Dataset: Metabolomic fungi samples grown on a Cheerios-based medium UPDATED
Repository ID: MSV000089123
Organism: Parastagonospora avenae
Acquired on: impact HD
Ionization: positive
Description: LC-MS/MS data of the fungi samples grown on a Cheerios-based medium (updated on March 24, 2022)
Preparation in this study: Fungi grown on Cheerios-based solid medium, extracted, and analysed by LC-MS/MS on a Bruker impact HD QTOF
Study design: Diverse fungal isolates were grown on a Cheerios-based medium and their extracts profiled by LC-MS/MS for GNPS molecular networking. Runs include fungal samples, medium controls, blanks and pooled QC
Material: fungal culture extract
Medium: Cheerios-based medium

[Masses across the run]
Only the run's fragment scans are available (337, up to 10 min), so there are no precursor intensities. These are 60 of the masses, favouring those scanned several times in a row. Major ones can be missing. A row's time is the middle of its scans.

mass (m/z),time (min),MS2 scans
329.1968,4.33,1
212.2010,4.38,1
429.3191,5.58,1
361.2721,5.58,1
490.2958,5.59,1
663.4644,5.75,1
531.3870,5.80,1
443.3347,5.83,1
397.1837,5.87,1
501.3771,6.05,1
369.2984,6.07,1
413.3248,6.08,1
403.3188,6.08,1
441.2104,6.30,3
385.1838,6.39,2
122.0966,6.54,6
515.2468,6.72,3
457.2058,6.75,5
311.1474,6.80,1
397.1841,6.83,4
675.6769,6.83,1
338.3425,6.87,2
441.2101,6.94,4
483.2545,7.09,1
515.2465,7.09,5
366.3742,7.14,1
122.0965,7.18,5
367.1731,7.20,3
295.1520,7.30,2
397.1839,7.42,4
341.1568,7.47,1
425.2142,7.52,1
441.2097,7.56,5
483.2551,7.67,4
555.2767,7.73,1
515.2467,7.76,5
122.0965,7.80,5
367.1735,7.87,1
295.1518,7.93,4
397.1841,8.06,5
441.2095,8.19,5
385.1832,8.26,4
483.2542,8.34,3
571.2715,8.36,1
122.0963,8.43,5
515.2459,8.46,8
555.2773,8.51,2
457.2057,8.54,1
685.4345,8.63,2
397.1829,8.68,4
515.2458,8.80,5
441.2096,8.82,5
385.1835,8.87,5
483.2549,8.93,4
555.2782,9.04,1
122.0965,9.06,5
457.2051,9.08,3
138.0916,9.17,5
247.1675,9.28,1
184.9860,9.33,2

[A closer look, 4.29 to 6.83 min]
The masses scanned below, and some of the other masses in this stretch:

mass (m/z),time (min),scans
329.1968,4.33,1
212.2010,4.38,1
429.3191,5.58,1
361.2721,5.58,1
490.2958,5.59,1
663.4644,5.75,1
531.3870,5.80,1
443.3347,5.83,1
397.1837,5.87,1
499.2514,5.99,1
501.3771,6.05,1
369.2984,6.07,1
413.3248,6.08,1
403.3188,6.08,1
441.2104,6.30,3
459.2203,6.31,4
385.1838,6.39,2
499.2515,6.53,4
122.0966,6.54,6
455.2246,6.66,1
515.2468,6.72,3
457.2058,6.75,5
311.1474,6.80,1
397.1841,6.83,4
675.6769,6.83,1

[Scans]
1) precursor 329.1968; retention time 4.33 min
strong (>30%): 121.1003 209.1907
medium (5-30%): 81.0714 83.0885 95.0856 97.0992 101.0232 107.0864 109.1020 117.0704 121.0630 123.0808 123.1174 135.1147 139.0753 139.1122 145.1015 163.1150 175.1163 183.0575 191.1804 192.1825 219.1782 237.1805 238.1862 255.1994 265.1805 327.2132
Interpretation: [M+H]+ of C17H28O6; probably CCCCCCCCCCC(C(=O)O)C1(C(=O)O)CCC(=O)O1 or a near isomer.
Peak formulas, by exact mass:
265.1805 = C16H25O3+
209.1907 = C14H25O+
191.1804 = C14H23+
145.1015 = C11H13+
139.1122 = C9H15O+
139.0753 = C8H11O2+
123.1174 = C9H15+
121.1003 = C9H13+
117.0704 = C9H9+
109.1020 = C8H13+
107.0864 = C8H11+
101.0232 = C4H5O3+
95.0856 = C7H11+

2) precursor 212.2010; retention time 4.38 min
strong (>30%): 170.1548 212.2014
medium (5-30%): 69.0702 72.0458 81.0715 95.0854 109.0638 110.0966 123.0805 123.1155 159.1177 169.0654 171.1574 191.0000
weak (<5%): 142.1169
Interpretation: Ion C13H26NO+, likely [M+H]+ of C13H25NO; structure open.
Peak formulas, by exact mass:
212.2014 = C13H26NO+ (precursor)
170.1548 = C10H20NO+
123.1155 = C9H15+
110.0966 = C7H12N+
109.0638 = C7H9O+
95.0854 = C7H11+
69.0702 = C5H9+
Possible structures for C13H25NO [M+H]+ (probability):
N-Ethyl-4-menthane-3-carboxamide, CCNC(=O)C1CC(C)CCC1C(C)C: 33%
N,N,2-trimethyl-1-propan-2-ylcyclohexane-1-carboxamide, CC(C)C1(C(=O)N(C)C)CCCCC1C: 3%
not listed: 64%

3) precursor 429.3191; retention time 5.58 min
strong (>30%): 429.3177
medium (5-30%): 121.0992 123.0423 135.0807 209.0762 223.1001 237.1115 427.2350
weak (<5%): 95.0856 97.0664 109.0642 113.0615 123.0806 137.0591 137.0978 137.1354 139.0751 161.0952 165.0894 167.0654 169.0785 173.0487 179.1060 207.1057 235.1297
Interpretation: Low-mass fragments fit 135.0807 C9H11O+, 95.0856 C7H11+. No formula scored well. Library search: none.

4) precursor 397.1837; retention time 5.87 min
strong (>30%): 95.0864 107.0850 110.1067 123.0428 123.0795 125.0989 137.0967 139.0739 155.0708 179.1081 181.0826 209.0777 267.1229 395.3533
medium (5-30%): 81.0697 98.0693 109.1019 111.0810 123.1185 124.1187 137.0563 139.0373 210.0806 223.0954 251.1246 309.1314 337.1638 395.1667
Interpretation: Ion formula probably C18H30NaO8+. The call may need more than this one scan.
Peak formulas, by exact mass:
251.1246 = C12H20NaO4+
223.0954 = C12H15O4+
155.0708 = C8H11O3+
139.0373 = C5H8NaO3+
137.0967 = C9H13O+
111.0810 = C7H11O+
109.1019 = C8H13+
107.0850 = C8H11+
95.0864 = C7H11+
81.0697 = C6H9+

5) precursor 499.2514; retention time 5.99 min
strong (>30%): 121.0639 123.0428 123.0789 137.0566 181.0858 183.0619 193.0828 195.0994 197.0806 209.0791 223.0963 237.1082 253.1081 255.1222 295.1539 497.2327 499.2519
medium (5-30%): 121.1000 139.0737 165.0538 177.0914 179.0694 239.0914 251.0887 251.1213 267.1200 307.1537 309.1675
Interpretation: Ion formula probably C23H40NaO10+.
Peak formulas, by exact mass:
499.2519 = C23H40NaO10+ (precursor)
253.1081 = C13H17O5+
251.0887 = C11H16NaO5+
239.0914 = C12H15O5+
223.0963 = C12H15O4+
139.0737 = C6H12NaO2+
121.1000 = C9H13+

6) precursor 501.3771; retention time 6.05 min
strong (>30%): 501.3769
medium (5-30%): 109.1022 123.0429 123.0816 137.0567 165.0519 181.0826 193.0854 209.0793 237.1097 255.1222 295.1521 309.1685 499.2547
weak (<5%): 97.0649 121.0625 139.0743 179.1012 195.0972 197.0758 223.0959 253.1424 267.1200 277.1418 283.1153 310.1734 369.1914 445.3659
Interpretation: No formula scored well. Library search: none.

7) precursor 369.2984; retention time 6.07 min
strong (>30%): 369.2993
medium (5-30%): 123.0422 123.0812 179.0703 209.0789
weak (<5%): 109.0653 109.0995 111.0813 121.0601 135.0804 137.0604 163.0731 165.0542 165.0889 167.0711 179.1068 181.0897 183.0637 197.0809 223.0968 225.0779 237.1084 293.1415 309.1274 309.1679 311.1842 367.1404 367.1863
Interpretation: Low-mass fragments fit 111.0813 C7H11O+, 109.0653 C7H9O+. No formula scored well. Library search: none.

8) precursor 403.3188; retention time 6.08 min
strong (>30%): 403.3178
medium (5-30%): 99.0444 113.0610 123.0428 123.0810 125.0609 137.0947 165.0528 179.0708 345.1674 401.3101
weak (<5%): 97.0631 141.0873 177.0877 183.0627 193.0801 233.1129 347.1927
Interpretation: Low-mass fragments fit 99.0444 C5H7O2+. No formula scored well. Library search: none.

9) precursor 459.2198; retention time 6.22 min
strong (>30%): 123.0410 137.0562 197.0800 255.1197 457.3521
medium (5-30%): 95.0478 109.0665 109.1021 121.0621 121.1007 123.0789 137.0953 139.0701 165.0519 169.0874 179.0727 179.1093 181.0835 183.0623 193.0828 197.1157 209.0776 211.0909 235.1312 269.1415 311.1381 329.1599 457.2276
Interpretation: Ion formula probably C20H36NaO10+. This ion alone may not settle the call.
Peak formulas, by exact mass:
329.1599 = C16H25O7+
137.0953 = C9H13O+
121.1007 = C9H13+
109.1021 = C8H13+
95.0478 = C6H7O+

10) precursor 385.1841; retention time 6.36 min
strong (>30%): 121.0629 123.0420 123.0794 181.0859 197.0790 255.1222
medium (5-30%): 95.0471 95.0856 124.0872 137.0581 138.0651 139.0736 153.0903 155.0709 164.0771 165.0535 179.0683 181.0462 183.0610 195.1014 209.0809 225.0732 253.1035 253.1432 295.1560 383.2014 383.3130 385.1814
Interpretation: Ion formula probably C17H30NaO8+.
Peak formulas, by exact mass:
385.1814 = C17H30NaO8+ (precursor)
253.1432 = C14H21O4+
253.1035 = C11H18NaO5+
225.0732 = C9H14NaO5+
181.0462 = C7H10NaO4+
155.0709 = C8H11O3+
153.0903 = C9H13O2+
139.0736 = C6H12NaO2+
95.0856 = C7H11+
95.0471 = C4H8NaO+

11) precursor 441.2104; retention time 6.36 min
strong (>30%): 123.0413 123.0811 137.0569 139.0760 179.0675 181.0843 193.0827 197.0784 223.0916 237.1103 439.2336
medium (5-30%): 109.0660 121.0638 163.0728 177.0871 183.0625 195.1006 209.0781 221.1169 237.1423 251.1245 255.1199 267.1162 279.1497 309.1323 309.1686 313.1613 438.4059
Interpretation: Ion C20H34NaO9+, likely [M+Na]+ of C20H34O9; structure open. A better scan would help confirm this.
Peak formulas, by exact mass:
313.1613 = C14H26NaO6+
309.1323 = C14H22NaO6+
251.1245 = C12H20NaO4+
221.1169 = C13H17O3+
139.0760 = C8H11O2+

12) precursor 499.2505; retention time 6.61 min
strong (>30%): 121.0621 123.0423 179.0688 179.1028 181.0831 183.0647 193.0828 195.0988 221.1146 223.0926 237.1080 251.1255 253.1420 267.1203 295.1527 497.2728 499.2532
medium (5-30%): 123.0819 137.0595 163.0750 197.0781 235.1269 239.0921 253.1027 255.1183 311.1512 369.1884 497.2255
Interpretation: Candidate ion formulas, none certain: C23H40NaO10+ 0.13. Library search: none.

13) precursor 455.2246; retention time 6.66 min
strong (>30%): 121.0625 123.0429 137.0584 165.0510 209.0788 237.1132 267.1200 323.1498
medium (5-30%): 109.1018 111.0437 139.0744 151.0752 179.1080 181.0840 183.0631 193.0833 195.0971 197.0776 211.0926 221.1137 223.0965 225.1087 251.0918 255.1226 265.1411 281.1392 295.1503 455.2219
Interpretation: Low-mass fragments fit 109.1018 C8H13+. No formula scored well. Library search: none.

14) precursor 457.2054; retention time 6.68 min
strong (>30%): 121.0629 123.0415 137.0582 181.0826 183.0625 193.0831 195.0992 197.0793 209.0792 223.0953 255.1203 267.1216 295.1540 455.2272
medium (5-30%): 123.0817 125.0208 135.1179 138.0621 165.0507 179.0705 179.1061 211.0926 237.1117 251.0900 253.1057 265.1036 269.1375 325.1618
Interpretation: Ion formula probably C20H34NaO10+. A better scan would help confirm this.
Peak formulas, by exact mass:
325.1618 = C15H26NaO6+
269.1375 = C14H21O5+
265.1036 = C12H18NaO5+
211.0926 = C9H16NaO4+
179.1061 = C11H15O2+
125.0208 = C4H6NaO3+

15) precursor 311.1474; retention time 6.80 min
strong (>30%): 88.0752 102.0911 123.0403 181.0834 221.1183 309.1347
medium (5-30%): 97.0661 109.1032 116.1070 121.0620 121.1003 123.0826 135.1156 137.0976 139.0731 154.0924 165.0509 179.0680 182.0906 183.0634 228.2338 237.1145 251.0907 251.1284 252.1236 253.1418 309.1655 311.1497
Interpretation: Ion formula probably C14H24NaO6+. A better scan would help confirm this.
Peak formulas, by exact mass:
251.1284 = C14H19O4+
221.1183 = C13H17O3+
139.0731 = C6H12NaO2+
135.1156 = C10H15+
121.1003 = C9H13+

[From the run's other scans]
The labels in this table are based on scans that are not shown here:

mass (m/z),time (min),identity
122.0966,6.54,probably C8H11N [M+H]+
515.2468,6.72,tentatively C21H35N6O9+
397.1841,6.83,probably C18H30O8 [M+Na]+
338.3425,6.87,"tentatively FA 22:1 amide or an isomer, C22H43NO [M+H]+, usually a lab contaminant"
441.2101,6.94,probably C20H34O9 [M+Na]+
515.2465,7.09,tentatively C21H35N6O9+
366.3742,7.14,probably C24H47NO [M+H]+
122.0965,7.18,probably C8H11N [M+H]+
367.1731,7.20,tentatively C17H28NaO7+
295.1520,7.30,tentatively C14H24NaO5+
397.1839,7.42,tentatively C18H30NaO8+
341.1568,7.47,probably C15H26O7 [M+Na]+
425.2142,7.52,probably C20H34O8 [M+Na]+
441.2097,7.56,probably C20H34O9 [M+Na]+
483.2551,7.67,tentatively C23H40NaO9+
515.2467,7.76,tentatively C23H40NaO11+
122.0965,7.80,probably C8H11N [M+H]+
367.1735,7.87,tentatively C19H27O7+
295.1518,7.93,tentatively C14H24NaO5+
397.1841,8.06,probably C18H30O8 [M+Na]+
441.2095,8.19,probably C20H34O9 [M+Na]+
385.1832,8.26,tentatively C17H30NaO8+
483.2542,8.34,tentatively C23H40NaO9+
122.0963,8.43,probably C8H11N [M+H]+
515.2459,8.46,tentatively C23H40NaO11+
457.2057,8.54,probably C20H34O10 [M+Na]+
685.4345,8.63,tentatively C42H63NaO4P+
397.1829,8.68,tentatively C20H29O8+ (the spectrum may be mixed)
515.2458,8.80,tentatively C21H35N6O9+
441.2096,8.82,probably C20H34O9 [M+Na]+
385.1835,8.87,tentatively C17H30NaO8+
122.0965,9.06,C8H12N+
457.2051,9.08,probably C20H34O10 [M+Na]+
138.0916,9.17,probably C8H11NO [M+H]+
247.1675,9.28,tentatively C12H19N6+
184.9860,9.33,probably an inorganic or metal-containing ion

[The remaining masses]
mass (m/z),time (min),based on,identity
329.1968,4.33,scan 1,"likely CCCCCCCCCCC(C(=O)O)C1(C(=O)O)CCC(=O)O1 or an isomer, C17H28O6 [M+H]+"
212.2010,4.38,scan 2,probably C13H25NO [M+H]+
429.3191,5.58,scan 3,not assigned
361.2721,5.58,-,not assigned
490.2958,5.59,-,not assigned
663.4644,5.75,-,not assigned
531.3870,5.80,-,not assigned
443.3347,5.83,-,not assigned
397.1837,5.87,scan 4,tentatively C18H30NaO8+
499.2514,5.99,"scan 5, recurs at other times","tentatively C23H40NaO10+ (perhaps background, or a peak's tail)"
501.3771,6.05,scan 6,not assigned
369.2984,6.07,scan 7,not assigned
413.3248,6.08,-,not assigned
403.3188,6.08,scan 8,not assigned
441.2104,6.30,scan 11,probably C20H34O9 [M+Na]+
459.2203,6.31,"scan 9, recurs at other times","tentatively C20H36NaO10+ (perhaps background, or a peak's tail)"
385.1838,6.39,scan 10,tentatively C17H30NaO8+
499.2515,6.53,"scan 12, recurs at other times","not assigned (perhaps background, or a peak's tail)"
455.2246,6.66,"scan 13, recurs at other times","not assigned (perhaps background, or a peak's tail)"
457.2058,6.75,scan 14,tentatively C20H34NaO10+
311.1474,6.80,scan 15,tentatively C14H24NaO6+
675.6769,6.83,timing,"probably [2M+H]+ of the molecule that gives 338.3425 (tentatively FA 22:1 amide or an isomer), usually a lab contaminant"
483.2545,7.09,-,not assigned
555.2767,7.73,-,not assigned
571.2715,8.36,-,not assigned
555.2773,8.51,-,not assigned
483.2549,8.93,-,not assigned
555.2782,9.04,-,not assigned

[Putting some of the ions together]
- At 6.87 min, 2 masses probably come from one molecule, tentatively FA 22:1 amide or an isomer (C22H43NO), usually a lab contaminant: 338.3425 [M+H]+ and 675.6769 [2M+H]+.